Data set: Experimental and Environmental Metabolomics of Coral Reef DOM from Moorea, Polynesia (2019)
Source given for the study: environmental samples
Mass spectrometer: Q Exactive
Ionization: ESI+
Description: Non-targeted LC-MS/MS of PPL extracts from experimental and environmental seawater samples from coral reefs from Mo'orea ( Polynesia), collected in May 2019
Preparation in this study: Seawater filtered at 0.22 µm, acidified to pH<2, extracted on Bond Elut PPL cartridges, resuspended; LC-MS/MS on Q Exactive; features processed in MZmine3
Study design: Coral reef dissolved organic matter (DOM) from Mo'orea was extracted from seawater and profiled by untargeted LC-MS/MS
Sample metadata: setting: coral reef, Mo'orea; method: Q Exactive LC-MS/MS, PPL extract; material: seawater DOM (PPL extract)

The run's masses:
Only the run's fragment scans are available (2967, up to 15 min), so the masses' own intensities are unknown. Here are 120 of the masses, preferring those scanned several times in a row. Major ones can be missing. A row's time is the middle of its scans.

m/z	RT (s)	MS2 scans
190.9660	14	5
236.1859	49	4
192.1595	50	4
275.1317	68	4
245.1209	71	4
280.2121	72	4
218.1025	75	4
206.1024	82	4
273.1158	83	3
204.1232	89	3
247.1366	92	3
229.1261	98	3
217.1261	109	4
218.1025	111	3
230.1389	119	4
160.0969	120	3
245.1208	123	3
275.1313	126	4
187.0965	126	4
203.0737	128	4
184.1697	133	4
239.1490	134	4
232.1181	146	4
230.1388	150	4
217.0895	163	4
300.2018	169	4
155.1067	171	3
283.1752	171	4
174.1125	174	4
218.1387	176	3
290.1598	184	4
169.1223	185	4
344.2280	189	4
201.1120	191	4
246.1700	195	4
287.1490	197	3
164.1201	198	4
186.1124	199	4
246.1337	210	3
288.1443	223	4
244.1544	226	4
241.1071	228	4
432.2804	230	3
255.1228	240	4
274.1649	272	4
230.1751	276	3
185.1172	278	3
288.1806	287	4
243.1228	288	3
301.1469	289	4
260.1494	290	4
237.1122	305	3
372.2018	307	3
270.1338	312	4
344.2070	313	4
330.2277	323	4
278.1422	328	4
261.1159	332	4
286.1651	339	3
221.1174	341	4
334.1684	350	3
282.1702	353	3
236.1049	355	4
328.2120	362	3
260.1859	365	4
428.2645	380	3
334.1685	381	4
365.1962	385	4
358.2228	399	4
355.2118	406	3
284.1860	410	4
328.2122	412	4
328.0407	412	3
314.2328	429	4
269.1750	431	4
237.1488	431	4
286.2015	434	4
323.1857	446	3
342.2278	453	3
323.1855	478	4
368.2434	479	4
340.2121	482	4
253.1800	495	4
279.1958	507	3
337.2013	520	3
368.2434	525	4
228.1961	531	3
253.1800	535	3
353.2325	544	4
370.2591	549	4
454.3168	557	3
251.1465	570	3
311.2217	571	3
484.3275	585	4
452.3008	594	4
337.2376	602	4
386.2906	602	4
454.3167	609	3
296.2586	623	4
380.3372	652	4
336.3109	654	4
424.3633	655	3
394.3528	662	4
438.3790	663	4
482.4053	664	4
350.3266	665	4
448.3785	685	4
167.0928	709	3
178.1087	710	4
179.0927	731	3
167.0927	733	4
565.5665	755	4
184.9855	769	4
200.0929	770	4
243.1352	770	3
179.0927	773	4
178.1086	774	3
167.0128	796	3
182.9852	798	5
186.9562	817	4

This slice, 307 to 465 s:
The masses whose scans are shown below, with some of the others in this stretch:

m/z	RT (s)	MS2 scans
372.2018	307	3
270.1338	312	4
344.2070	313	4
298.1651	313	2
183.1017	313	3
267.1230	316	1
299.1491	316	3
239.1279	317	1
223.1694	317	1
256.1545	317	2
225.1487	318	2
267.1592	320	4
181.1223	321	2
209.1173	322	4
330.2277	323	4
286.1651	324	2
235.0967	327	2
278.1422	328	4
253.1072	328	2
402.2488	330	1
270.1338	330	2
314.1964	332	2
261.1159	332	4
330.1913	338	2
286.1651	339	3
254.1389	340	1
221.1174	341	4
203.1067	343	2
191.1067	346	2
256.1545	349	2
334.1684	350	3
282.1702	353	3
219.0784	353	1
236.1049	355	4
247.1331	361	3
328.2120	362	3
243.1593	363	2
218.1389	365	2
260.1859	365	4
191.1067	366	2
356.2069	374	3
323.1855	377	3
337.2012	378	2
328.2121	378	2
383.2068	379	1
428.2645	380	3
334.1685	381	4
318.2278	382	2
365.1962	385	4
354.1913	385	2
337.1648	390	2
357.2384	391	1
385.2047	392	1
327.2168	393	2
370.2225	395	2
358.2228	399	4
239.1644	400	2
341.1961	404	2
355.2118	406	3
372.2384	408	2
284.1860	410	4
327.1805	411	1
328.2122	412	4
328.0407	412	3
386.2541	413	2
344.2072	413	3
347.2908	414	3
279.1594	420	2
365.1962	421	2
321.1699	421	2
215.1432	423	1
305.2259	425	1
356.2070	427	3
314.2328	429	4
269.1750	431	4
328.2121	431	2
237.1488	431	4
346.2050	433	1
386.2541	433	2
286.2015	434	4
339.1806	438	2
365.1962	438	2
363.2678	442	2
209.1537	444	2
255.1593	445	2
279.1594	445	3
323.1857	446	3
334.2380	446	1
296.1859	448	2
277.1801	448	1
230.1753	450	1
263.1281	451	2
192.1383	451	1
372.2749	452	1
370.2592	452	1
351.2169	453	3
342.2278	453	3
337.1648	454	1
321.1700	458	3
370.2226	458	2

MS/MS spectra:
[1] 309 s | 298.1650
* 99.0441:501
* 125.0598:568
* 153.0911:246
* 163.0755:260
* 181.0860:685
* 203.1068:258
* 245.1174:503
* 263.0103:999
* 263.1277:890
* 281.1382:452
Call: Ion C15H24NO5+, likely [M+NH4]+ of C15H20O5; structure open. (p = 1.00).
Annotated peaks: 281.1382 C15H21O5+ (loss of NH3); 263.1277 C15H19O4+ (loss of H2O + NH3); 245.1174 C15H17O3+ (loss of 2 H2O + NH3); 203.1068 C13H15O2+; 181.0860 C10H13O3+; 163.0755 C10H11O2+; 153.0911 C9H13O2+; 125.0598 C7H9O2+; 99.0441 C5H7O2+

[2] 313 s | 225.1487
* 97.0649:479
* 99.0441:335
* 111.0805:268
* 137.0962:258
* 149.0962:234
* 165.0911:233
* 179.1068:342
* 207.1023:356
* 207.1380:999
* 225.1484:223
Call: Ion C13H21O3+, likely [M+H]+ of C13H20O3; structure open. (p = 0.88).
Annotated peaks: 225.1484 C13H21O3+ precursor; 207.1380 C13H19O2+ (loss of H2O); 179.1068 C11H15O2+ (loss of C2H6O); 165.0911 C10H13O2+ (loss of C3H8O); 137.0962 C9H13O+ (loss of C4H8O2); 111.0805 C7H11O+; 99.0441 C5H7O2+; 97.0649 C6H9O+

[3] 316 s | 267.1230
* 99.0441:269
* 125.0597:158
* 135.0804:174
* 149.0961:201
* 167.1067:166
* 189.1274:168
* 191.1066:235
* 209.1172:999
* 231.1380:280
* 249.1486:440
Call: The ion is C14H19O5+. A better scan would help confirm this. (p = 0.97).
Annotated peaks: 209.1172 C12H17O3+ (loss of C2H2O2); 191.1066 C12H15O2+ (loss of C2H4O3); 189.1274 C13H17O+ (loss of CH2O4); 167.1067 C10H15O2+; 125.0597 C7H9O2+; 99.0441 C5H7O2+

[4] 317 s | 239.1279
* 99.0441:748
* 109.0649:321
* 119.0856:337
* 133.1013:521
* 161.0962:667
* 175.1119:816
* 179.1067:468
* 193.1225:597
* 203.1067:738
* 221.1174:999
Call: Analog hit: artemisinin | CC1CCC2C(C)C(=O)OC3OC4(C)CCC1C32OO4 | [M+H-H2O]+ | delta -26.0157 | -C2H2. That gives C13H19O4+. The link is tentative.
Annotated peaks: 221.1174 C13H17O3+ (loss of H2O); 203.1067 C13H15O2+ (loss of 2 H2O); 193.1225 C12H17O2+ (loss of CH2O2); 179.1067 C11H15O2+ (loss of C2H4O2); 175.1119 C12H15O+ (loss of CH2O2 + H2O); 161.0962 C11H13O+ (loss of C2H6O3); 119.0856 C9H11+; 109.0649 C7H9O+; 99.0441 C5H7O2+

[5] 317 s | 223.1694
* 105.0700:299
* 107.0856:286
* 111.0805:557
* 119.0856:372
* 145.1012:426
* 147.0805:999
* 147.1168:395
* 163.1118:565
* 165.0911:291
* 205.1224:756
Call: Ion C14H23O2+, likely [M+H]+ of C14H22O2; structure open. (p = 0.94).
Annotated peaks: 165.0911 C10H13O2+ (loss of C4H10); 163.1118 C11H15O+ (loss of C3H8O); 147.1168 C11H15+ (loss of C3H8O2); 119.0856 C9H11+; 111.0805 C7H11O+; 107.0856 C8H11+; 105.0700 C8H9+

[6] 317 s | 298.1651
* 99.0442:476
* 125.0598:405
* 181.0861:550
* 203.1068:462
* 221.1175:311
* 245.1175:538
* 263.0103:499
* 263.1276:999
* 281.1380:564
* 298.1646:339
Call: Ion C15H24NO5+, likely [M+NH4]+ of C15H20O5; structure open. (p = 1.00).
Annotated peaks: 298.1646 C15H24NO5+ precursor; 281.1380 C15H21O5+ (loss of NH3); 263.1276 C15H19O4+ (loss of H2O + NH3); 245.1175 C15H17O3+ (loss of 2 H2O + NH3); 221.1175 C13H17O3+ (loss of C2H7NO2); 203.1068 C13H15O2+; 181.0861 C10H13O3+; 125.0598 C7H9O2+; 99.0442 C5H7O2+

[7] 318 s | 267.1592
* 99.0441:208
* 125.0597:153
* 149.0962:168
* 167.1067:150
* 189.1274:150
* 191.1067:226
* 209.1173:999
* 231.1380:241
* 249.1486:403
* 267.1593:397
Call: The ion is C15H23O4+. (p = 1.00).
Annotated peaks: 267.1593 C15H23O4+ precursor; 249.1486 C15H21O3+ (loss of H2O); 231.1380 C15H19O2+ (loss of 2 H2O); 209.1173 C12H17O3+ (loss of C3H6O); 191.1067 C12H15O2+ (loss of C3H8O2); 189.1274 C13H17O+ (loss of C2H6O3); 167.1067 C10H15O2+; 125.0597 C7H9O2+; 99.0441 C5H7O2+

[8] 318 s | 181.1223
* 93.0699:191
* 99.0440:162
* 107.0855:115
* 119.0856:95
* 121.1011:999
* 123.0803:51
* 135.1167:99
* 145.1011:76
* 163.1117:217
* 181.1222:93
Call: The ion is C11H17O2+. Possibly formed in the source. (p = 1.00).
Annotated peaks: 181.1222 C11H17O2+ precursor; 163.1117 C11H15O+ (loss of H2O); 135.1167 C10H15+ (loss of CH2O2); 119.0856 C9H11+ (loss of C2H6O2); 107.0855 C8H11+ (loss of C3H6O2); 99.0440 C5H7O2+ (loss of C6H10); 93.0699 C7H9+ (loss of C4H8O2)

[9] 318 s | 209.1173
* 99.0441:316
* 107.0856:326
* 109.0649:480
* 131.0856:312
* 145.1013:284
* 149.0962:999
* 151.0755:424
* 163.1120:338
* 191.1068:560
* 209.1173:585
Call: The ion is C12H17O3+. (p = 1.00).
Annotated peaks: 209.1173 C12H17O3+ precursor; 191.1068 C12H15O2+ (loss of H2O); 163.1120 C11H15O+ (loss of CH2O2); 151.0755 C9H11O2+ (loss of C3H6O); 131.0856 C10H11+ (loss of C2H6O3); 109.0649 C7H9O+; 107.0856 C8H11+; 99.0441 C5H7O2+

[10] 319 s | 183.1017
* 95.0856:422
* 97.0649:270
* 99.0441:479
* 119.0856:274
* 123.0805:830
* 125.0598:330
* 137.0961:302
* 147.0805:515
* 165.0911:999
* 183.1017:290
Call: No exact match. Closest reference: 3-hydroxy-4-decenoic acid, CCCCCC=CC(O)CC(=O)O ([M+H-H2O]+ 169.1223), shifted by +13.9793 (+O -H2). That gives C10H15O3+. The formula is firmer than the structure.
Annotated peaks: 183.1017 C10H15O3+ precursor; 165.0911 C10H13O2+ (loss of H2O); 147.0805 C10H11O+ (loss of 2 H2O); 137.0961 C9H13O+ (loss of CH2O2); 125.0598 C7H9O2+ (loss of C3H6O); 99.0441 C5H7O2+ (loss of C5H8O); 97.0649 C6H9O+ (loss of C4H6O2); 95.0856 C7H11+ (loss of C3H4O3)

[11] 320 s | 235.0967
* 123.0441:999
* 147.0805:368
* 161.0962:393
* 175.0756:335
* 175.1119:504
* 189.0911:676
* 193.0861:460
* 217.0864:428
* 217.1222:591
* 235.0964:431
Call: The ion is C13H15O4+. (p = 1.00).
Annotated peaks: 235.0964 C13H15O4+ precursor; 217.0864 C13H13O3+ (loss of H2O); 193.0861 C11H13O3+ (loss of C2H2O); 189.0911 C12H13O2+ (loss of CH2O2); 175.0756 C11H11O2+ (loss of C2H4O2); 161.0962 C11H13O+ (loss of C2H2O3); 147.0805 C10H11O+ (loss of C3H4O3); 123.0441 C7H7O2+

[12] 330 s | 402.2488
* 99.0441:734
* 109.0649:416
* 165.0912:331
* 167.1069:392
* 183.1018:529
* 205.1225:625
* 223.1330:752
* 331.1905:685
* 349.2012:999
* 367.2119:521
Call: Ion C20H36NO7+, likely [M+NH4]+ of C20H32O7; structure open. (p = 0.90).
Annotated peaks: 367.2119 C20H31O6+ (loss of H2O + NH3); 349.2012 C20H29O5+ (loss of 2 H2O + NH3); 331.1905 C20H27O4+; 223.1330 C13H19O3+; 205.1225 C13H17O2+; 183.1018 C10H15O3+; 167.1069 C10H15O2+; 165.0912 C10H13O2+; 109.0649 C7H9O+; 99.0441 C5H7O2+

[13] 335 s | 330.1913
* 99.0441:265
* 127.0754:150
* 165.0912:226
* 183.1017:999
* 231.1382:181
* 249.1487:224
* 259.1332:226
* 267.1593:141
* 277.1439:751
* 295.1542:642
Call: Ion C16H28NO6+, likely [M+NH4]+ of C16H24O6; structure open. (p = 1.00).
Annotated peaks: 295.1542 C16H23O5+ (loss of H2O + NH3); 277.1439 C16H21O4+ (loss of 2 H2O + NH3); 267.1593 C15H23O4+ (loss of CH5NO2); 259.1332 C16H19O3+; 249.1487 C15H21O3+; 231.1382 C15H19O2+; 183.1017 C10H15O3+; 165.0912 C10H13O2+; 127.0754 C7H11O2+; 99.0441 C5H7O2+

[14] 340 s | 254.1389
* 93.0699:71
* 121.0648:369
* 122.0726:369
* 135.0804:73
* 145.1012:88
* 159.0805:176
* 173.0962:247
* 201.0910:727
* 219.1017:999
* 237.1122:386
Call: Ion formula probably C13H20NO4+. (p = 0.53).
Annotated peaks: 237.1122 C13H17O4+ (loss of NH3); 219.1017 C13H15O3+ (loss of H2O + NH3); 201.0910 C13H13O2+ (loss of 2 H2O + NH3); 173.0962 C12H13O+; 159.0805 C11H11O+; 122.0726 C8H10O+•; 121.0648 C8H9O+; 93.0699 C7H9+

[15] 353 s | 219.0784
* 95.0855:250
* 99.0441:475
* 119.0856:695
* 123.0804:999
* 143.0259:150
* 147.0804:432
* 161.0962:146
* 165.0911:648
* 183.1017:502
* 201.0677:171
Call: The ion is C11H16KO2+. This ion alone may not settle the call. (p = 0.92).
Annotated peaks: 201.0677 C11H14KO+ (loss of H2O); 165.0911 C10H13O2+ (loss of CH3K); 161.0962 C11H13O+; 147.0804 C10H11O+; 143.0259 C8H8K+ (loss of C3H8O2); 119.0856 C9H11+ (loss of C2H5KO2); 99.0441 C5H7O2+; 95.0855 C7H11+

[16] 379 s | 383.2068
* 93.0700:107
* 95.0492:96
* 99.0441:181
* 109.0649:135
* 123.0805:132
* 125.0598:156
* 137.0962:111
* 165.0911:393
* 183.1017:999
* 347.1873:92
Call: Ion formula probably C20H31O7+. (p = 0.79).
Annotated peaks: 183.1017 C10H15O3+; 165.0911 C10H13O2+; 137.0962 C9H13O+; 125.0598 C7H9O2+; 109.0649 C7H9O+; 99.0441 C5H7O2+; 95.0492 C6H7O+; 93.0700 C7H9+

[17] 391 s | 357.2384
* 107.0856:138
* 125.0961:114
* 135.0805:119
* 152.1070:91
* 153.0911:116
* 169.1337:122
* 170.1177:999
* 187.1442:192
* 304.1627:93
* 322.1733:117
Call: Ion C18H33N2O5+, likely [M+H]+ of C18H32N2O5; structure open. (p = 0.90).
Annotated peaks: 187.1442 C9H19N2O2+; 170.1177 C9H16NO2+; 169.1337 C9H17N2O+; 153.0911 C9H13O2+; 152.1070 C9H14NO+; 125.0961 C8H13O+; 107.0856 C8H11+
Candidates for C18H32N2O5 [M+H]+, with the chance of each: NC(=O)CCCCCCCC(=O)NC(=O)CCCCCCCC(=O)O (in silico) (0.19); other (0.81)

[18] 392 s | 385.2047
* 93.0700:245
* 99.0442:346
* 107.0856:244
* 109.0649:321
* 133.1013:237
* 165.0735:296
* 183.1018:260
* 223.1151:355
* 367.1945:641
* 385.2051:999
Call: Precursor ion composition C20H33O5S+; no structure assigned.
Annotated peaks: 385.2051 C20H33O5S+ precursor; 367.1945 C20H31O4S+ (loss of H2O); 223.1151 C13H19OS+; 183.1018 C10H15O3+; 165.0735 C10H13S+; 109.0649 C7H9O+; 107.0856 C8H11+; 99.0442 C5H7O2+; 93.0700 C7H9+

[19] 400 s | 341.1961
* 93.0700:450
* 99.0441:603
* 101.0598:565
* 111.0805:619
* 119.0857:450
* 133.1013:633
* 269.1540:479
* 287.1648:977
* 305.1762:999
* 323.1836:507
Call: The ion is C18H29O6+. This ion alone may not settle the call. (p = 0.96).
Annotated peaks: 287.1648 C18H23O3+ (loss of 3 H2O); 269.1540 C18H21O2+; 119.0857 C9H11+; 111.0805 C7H11O+; 101.0598 C5H9O2+; 99.0441 C5H7O2+; 93.0700 C7H9+

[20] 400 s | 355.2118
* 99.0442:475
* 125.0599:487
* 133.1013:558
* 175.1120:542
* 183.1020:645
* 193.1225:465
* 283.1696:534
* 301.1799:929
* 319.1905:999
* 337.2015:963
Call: Ion C19H31O6+, likely [M+H]+ of C19H30O6; structure open. (p = 0.87).
Annotated peaks: 337.2015 C19H29O5+ (loss of H2O); 319.1905 C19H27O4+ (loss of 2 H2O); 301.1799 C19H25O3+ (loss of 3 H2O); 283.1696 C19H23O2+; 193.1225 C12H17O2+; 183.1020 C10H15O3+; 175.1120 C12H15O+; 125.0599 C7H9O2+; 99.0442 C5H7O2+

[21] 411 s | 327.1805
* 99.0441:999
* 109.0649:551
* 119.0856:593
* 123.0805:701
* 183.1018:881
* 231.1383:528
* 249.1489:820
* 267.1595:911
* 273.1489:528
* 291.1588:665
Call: The ion is C17H27O6+. (p = 0.97).
Annotated peaks: 291.1588 C17H23O4+ (loss of 2 H2O); 273.1489 C17H21O3+ (loss of 3 H2O); 267.1595 C15H23O4+ (loss of C2H4O2); 249.1489 C15H21O3+ (loss of C2H6O3); 231.1383 C15H19O2+; 183.1018 C10H15O3+; 119.0856 C9H11+; 109.0649 C7H9O+; 99.0441 C5H7O2+

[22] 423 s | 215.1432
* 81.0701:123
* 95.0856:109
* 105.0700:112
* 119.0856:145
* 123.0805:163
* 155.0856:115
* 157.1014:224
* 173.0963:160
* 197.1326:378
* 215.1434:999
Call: The ion is C15H19O+. (p = 1.00).
Annotated peaks: 215.1434 C15H19O+ precursor; 197.1326 C15H17+ (loss of H2O); 173.0963 C12H13O+ (loss of C3H6); 157.1014 C12H13+ (loss of C3H6O); 155.0856 C12H11+ (loss of C3H8O); 119.0856 C9H11+ (loss of C6H8O); 105.0700 C8H9+; 95.0856 C7H11+; 81.0701 C6H9+

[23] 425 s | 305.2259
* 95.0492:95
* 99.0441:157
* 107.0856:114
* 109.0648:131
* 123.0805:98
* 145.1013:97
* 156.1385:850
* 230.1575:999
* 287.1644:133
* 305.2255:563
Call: Ion formula probably C15H33N2O2S+. (p = 0.75).
Annotated peaks: 305.2255 C15H33N2O2S+ precursor; 230.1575 C12H24NOS+ (loss of C3H9NO); 156.1385 C9H18NO+; 109.0648 C7H9O+; 107.0856 C8H11+; 99.0441 C5H7O2+; 95.0492 C6H7O+

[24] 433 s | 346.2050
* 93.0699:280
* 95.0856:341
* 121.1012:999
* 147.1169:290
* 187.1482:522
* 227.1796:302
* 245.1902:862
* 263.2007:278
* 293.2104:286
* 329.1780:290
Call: Ion C17H32NO4S+, likely [M+NH4]+ of C17H28O4S; structure open. (p = 0.91).
Annotated peaks: 329.1780 C17H29O4S+ (loss of NH3); 263.2007 C17H27O2+; 245.1902 C17H25O+; 187.1482 C14H19+; 147.1169 C11H15+; 95.0856 C7H11+; 93.0699 C7H9+

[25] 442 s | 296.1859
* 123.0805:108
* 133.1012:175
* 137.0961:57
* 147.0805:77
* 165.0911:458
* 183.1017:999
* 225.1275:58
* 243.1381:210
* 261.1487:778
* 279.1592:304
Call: Ion C16H26NO4+, likely [M+NH4]+ of C16H22O4; structure open. (p = 0.99).
Annotated peaks: 279.1592 C16H23O4+ (loss of NH3); 261.1487 C16H21O3+ (loss of H2O + NH3); 243.1381 C16H19O2+ (loss of 2 H2O + NH3); 225.1275 C16H17O+; 183.1017 C10H15O3+; 165.0911 C10H13O2+; 147.0805 C10H11O+; 137.0961 C9H13O+

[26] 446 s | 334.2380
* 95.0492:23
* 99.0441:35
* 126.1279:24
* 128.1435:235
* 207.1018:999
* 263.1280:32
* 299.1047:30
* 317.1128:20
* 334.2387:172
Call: Ion C20H32NO3+, likely [M+H]+ of C20H31NO3; structure open. (p = 0.80).
Annotated peaks: 334.2387 C20H32NO3+ precursor; 207.1018 C12H15O3+; 128.1435 C8H18N+

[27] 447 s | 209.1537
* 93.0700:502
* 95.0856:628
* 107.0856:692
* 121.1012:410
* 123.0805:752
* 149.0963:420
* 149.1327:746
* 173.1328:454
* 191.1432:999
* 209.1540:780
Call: The ion is C13H21O2+. (p = 1.00).
Annotated peaks: 209.1540 C13H21O2+ precursor; 191.1432 C13H19O+ (loss of H2O); 173.1328 C13H17+ (loss of 2 H2O); 149.1327 C11H17+ (loss of C2H4O2); 107.0856 C8H11+; 95.0856 C7H11+; 93.0700 C7H9+

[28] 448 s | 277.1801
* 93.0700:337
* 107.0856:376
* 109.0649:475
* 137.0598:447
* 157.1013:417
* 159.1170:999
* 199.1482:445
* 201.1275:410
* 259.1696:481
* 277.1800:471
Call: The ion is C17H25O3+. (p = 1.00).
Annotated peaks: 277.1800 C17H25O3+ precursor; 259.1696 C17H23O2+ (loss of H2O); 201.1275 C14H17O+ (loss of C3H8O2); 199.1482 C15H19+ (loss of C2H6O3); 159.1170 C12H15+; 157.1013 C12H13+; 137.0598 C8H9O2+; 109.0649 C7H9O+; 107.0856 C8H11+; 93.0700 C7H9+

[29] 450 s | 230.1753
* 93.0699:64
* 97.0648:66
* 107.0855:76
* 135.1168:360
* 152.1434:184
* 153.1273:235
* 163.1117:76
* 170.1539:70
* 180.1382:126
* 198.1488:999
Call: Ion C12H24NO3+, likely [M+H]+ of C12H23NO3; structure open. (p = 1.00).
Annotated peaks: 198.1488 C11H20NO2+ (loss of CH4O); 180.1382 C11H18NO+; 170.1539 C10H20NO+ (loss of C2H4O2); 163.1117 C11H15O+; 153.1273 C10H17O+ (loss of C2H7NO2); 152.1434 C10H18N+ (loss of C2H6O3); 135.1168 C10H15+; 107.0855 C8H11+; 97.0648 C6H9O+; 93.0699 C7H9+

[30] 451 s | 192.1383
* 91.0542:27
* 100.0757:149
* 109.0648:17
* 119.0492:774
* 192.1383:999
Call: DEET, CCN(CC)C(=O)c1cccc(C)c1 or a close isomer (C12H17NO, [M+H]+). (p = 0.94).
Annotated peaks: 192.1383 C12H18NO+ precursor; 119.0492 C8H7O+ (loss of C4H11N); 100.0757 C5H10NO+ (loss of C7H8)
Candidates for C12H17NO [M+H]+, with the chance of each: DEET, CCN(CC)C(=O)c1cccc(C)c1 (0.47); other (0.53)

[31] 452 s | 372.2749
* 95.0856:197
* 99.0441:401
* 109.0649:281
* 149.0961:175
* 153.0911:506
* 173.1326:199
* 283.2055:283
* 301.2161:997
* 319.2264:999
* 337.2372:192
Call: The ion is C20H38NO5+. (p = 1.00).
Annotated peaks: 337.2372 C20H33O4+ (loss of H2O + NH3); 319.2264 C20H31O3+ (loss of 2 H2O + NH3); 301.2161 C20H29O2+; 283.2055 C20H27O+; 173.1326 C13H17+; 153.0911 C9H13O2+; 109.0649 C7H9O+; 99.0441 C5H7O2+; 95.0856 C7H11+

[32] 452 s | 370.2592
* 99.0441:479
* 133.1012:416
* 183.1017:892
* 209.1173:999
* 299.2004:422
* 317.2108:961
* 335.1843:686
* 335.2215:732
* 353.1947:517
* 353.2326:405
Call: The ion is C20H36NO5+. (p = 1.00).
Annotated peaks: 353.2326 C20H33O5+ (loss of NH3); 335.2215 C20H31O4+ (loss of H2O + NH3); 317.2108 C20H29O3+ (loss of 2 H2O + NH3); 299.2004 C20H27O2+; 209.1173 C12H17O3+; 183.1017 C10H15O3+; 99.0441 C5H7O2+

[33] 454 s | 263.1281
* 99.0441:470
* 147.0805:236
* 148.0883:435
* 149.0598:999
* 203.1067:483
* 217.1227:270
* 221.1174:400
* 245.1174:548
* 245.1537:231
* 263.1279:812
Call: The ion is C15H19O4+. (p = 1.00).
Annotated peaks: 263.1279 C15H19O4+ precursor; 245.1174 C15H17O3+ (loss of H2O); 221.1174 C13H17O3+ (loss of C2H2O); 217.1227 C14H17O2+ (loss of CH2O2); 203.1067 C13H15O2+ (loss of C2H4O2); 149.0598 C9H9O2+; 148.0883 C10H12O+•; 147.0805 C10H11O+; 99.0441 C5H7O2+

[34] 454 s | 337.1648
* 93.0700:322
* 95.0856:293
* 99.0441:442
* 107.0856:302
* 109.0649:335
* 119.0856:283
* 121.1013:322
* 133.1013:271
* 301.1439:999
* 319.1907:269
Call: Ion C18H25O6+, likely [M+H]+ of C18H24O6; structure open. (p = 0.87).
Annotated peaks: 301.1439 C18H21O4+ (loss of 2 H2O); 119.0856 C9H11+; 109.0649 C7H9O+; 107.0856 C8H11+; 99.0441 C5H7O2+; 95.0856 C7H11+; 93.0700 C7H9+

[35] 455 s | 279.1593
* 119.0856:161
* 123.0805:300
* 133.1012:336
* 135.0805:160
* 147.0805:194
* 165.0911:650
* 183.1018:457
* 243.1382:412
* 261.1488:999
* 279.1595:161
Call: This mass peaks at the same time as that of scan 25, and together they fit one molecule, C16H22O4, as [M+NH4]+ there and [M+H]+ here. That would make the ion C16H23O4+.
Annotated peaks: 279.1595 C16H23O4+ precursor; 261.1488 C16H21O3+ (loss of H2O); 243.1382 C16H19O2+ (loss of 2 H2O); 183.1018 C10H15O3+ (loss of C6H8O); 165.0911 C10H13O2+; 147.0805 C10H11O+; 119.0856 C9H11+

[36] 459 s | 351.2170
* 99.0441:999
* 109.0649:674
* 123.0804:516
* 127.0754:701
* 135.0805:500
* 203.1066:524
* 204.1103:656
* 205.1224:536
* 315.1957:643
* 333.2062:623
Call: The ion is C20H31O5+. (p = 1.00).
Annotated peaks: 333.2062 C20H29O4+ (loss of H2O); 315.1957 C20H27O3+ (loss of 2 H2O); 205.1224 C13H17O2+; 203.1066 C13H15O2+; 127.0754 C7H11O2+; 109.0649 C7H9O+; 99.0441 C5H7O2+

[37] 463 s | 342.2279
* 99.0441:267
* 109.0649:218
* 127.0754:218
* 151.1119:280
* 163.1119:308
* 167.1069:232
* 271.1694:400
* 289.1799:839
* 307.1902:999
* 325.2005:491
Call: Ion C18H32NO5+, likely [M+NH4]+ of C18H28O5; structure open. (p = 0.96).
Annotated peaks: 325.2005 C18H29O5+ (loss of NH3); 307.1902 C18H27O4+ (loss of H2O + NH3); 289.1799 C18H25O3+ (loss of 2 H2O + NH3); 271.1694 C18H23O2+; 167.1069 C10H15O2+; 163.1119 C11H15O+; 151.1119 C10H15O+; 127.0754 C7H11O2+; 109.0649 C7H9O+; 99.0441 C5H7O2+

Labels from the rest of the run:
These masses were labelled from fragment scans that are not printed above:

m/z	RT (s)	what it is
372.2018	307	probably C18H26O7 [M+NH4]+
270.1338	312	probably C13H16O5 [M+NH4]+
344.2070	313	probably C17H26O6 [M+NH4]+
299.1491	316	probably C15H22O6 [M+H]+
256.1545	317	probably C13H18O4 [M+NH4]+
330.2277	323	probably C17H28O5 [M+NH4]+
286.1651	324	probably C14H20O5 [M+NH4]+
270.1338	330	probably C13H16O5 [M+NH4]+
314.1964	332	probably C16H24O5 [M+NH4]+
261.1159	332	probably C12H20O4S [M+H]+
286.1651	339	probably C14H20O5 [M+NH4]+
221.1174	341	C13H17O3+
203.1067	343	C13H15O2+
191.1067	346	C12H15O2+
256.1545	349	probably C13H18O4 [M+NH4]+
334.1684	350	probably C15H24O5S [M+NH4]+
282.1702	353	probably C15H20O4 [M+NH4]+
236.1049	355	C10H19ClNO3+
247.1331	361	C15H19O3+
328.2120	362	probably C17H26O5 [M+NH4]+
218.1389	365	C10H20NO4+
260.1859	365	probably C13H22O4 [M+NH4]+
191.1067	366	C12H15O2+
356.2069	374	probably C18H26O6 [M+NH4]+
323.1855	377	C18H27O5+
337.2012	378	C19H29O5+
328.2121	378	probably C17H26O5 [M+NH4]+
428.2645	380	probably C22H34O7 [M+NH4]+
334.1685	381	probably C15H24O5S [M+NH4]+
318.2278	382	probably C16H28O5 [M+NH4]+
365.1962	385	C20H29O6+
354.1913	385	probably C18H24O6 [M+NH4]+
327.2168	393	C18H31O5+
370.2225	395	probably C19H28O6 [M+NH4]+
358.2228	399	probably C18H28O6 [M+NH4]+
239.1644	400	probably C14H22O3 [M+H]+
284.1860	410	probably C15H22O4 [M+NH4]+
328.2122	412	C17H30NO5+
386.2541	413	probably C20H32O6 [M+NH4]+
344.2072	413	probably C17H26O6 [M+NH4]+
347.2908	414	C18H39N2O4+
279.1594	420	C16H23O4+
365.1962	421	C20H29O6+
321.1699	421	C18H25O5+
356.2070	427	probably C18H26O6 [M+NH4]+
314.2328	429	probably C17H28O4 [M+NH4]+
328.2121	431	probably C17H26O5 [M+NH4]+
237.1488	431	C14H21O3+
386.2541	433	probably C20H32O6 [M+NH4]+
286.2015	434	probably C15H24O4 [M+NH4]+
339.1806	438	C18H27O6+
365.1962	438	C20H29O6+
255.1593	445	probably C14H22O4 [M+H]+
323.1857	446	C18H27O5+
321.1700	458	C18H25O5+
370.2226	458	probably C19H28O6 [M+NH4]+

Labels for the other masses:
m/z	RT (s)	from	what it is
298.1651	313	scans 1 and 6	probably C15H20O5 [M+NH4]+
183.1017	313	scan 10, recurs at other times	C10H15O3+ (perhaps background, or a peak's tail)
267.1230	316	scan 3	probably C14H19O5+
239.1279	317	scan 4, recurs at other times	C13H19O4+ (perhaps background, or a peak's tail)
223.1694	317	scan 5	probably C14H22O2 [M+H]+
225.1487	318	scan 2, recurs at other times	probably C13H20O3 [M+H]+ (perhaps background, or a peak's tail)
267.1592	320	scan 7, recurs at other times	C15H23O4+ (perhaps background, or a peak's tail)
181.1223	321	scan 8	C11H17O2+
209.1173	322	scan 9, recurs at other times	C12H17O3+ (perhaps background, or a peak's tail)
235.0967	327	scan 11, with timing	probably [M+H-H2O]+ of the molecule that gives 270.1338 (C13H16O5)
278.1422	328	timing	probably [M+NH4]+ of the molecule that gives 261.1159 (C12H20O4S)
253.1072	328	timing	probably [M+H]+ of the molecule that gives 270.1338 (C13H16O5)
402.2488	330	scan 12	probably C20H32O7 [M+NH4]+
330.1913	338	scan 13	probably C16H24O6 [M+NH4]+
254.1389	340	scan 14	tentatively C13H20NO4+
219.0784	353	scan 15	probably C11H16KO2+
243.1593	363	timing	probably [M+H]+ of the molecule that gives 260.1859 (C13H22O4)
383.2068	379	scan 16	tentatively C20H31O7+
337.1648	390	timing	probably [M+H]+ of the molecule that gives 354.1913 (C18H24O6)
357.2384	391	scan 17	probably C18H32N2O5 [M+H]+
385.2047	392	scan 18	C20H33O5S+
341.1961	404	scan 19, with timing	probably [M+H]+ of the molecule that gives 358.2228 (C18H28O6)
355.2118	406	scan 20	probably C19H30O6 [M+H]+
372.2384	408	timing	probably [M+NH4]+ of the molecule that gives 355.2118 (C19H30O6)
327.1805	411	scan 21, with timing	probably [M+H]+ of the molecule that gives 344.2072 (C17H26O6)
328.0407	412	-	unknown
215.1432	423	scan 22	C15H19O+
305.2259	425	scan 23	tentatively C15H33N2O2S+
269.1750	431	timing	probably [M+H]+ of the molecule that gives 286.2015 (C15H24O4)
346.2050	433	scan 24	probably C17H28O4S [M+NH4]+
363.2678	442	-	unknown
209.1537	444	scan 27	C13H21O2+
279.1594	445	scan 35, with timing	probably [M+H]+ of the molecule that gives 296.1859 (C16H22O4)
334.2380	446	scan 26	probably C20H31NO3 [M+H]+
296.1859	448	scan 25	probably C16H22O4 [M+NH4]+
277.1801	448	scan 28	C17H25O3+
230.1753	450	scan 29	probably C12H23NO3 [M+H]+
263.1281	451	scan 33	C15H19O4+
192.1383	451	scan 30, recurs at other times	DEET or an isomer, C12H17NO [M+H]+ (perhaps background, or a peak's tail)
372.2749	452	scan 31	C20H38NO5+
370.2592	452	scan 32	C20H36NO5+
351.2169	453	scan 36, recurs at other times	C20H31O5+ (perhaps background, or a peak's tail)
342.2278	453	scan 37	probably C18H28O5 [M+NH4]+
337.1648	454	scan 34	probably C18H24O6 [M+H]+

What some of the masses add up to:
- At 330 s, 3 masses probably come from one molecule, C13H16O5: 270.1338 [M+NH4]+, 253.1072 [M+H]+ and 235.0967 [M+H-H2O]+.
- At 332 s, 2 masses probably come from one molecule, C12H20O4S: 261.1159 [M+H]+ and 278.1422 [M+NH4]+.
- At 365 s, 2 masses probably come from one molecule, C13H22O4: 260.1859 [M+NH4]+ and 243.1593 [M+H]+.
- At 385 s, 2 masses probably come from one molecule, C18H24O6: 354.1913 [M+NH4]+ and 337.1648 [M+H]+.
- At 399 s, 2 masses probably come from one molecule, C18H28O6: 358.2228 [M+NH4]+ and 341.1961 [M+H]+.
- At 406 s, 2 masses probably come from one molecule, C19H30O6: 355.2118 [M+H]+ and 372.2384 [M+NH4]+.
- At 413 s, 2 masses probably come from one molecule, C17H26O6: 344.2072 [M+NH4]+ and 327.1805 [M+H]+.
- At 434 s, 2 masses probably come from one molecule, C15H24O4: 286.2015 [M+NH4]+ and 269.1750 [M+H]+.
- At 448 s, 2 masses probably come from one molecule, C16H22O4: 296.1859 [M+NH4]+ and 279.1594 [M+H]+.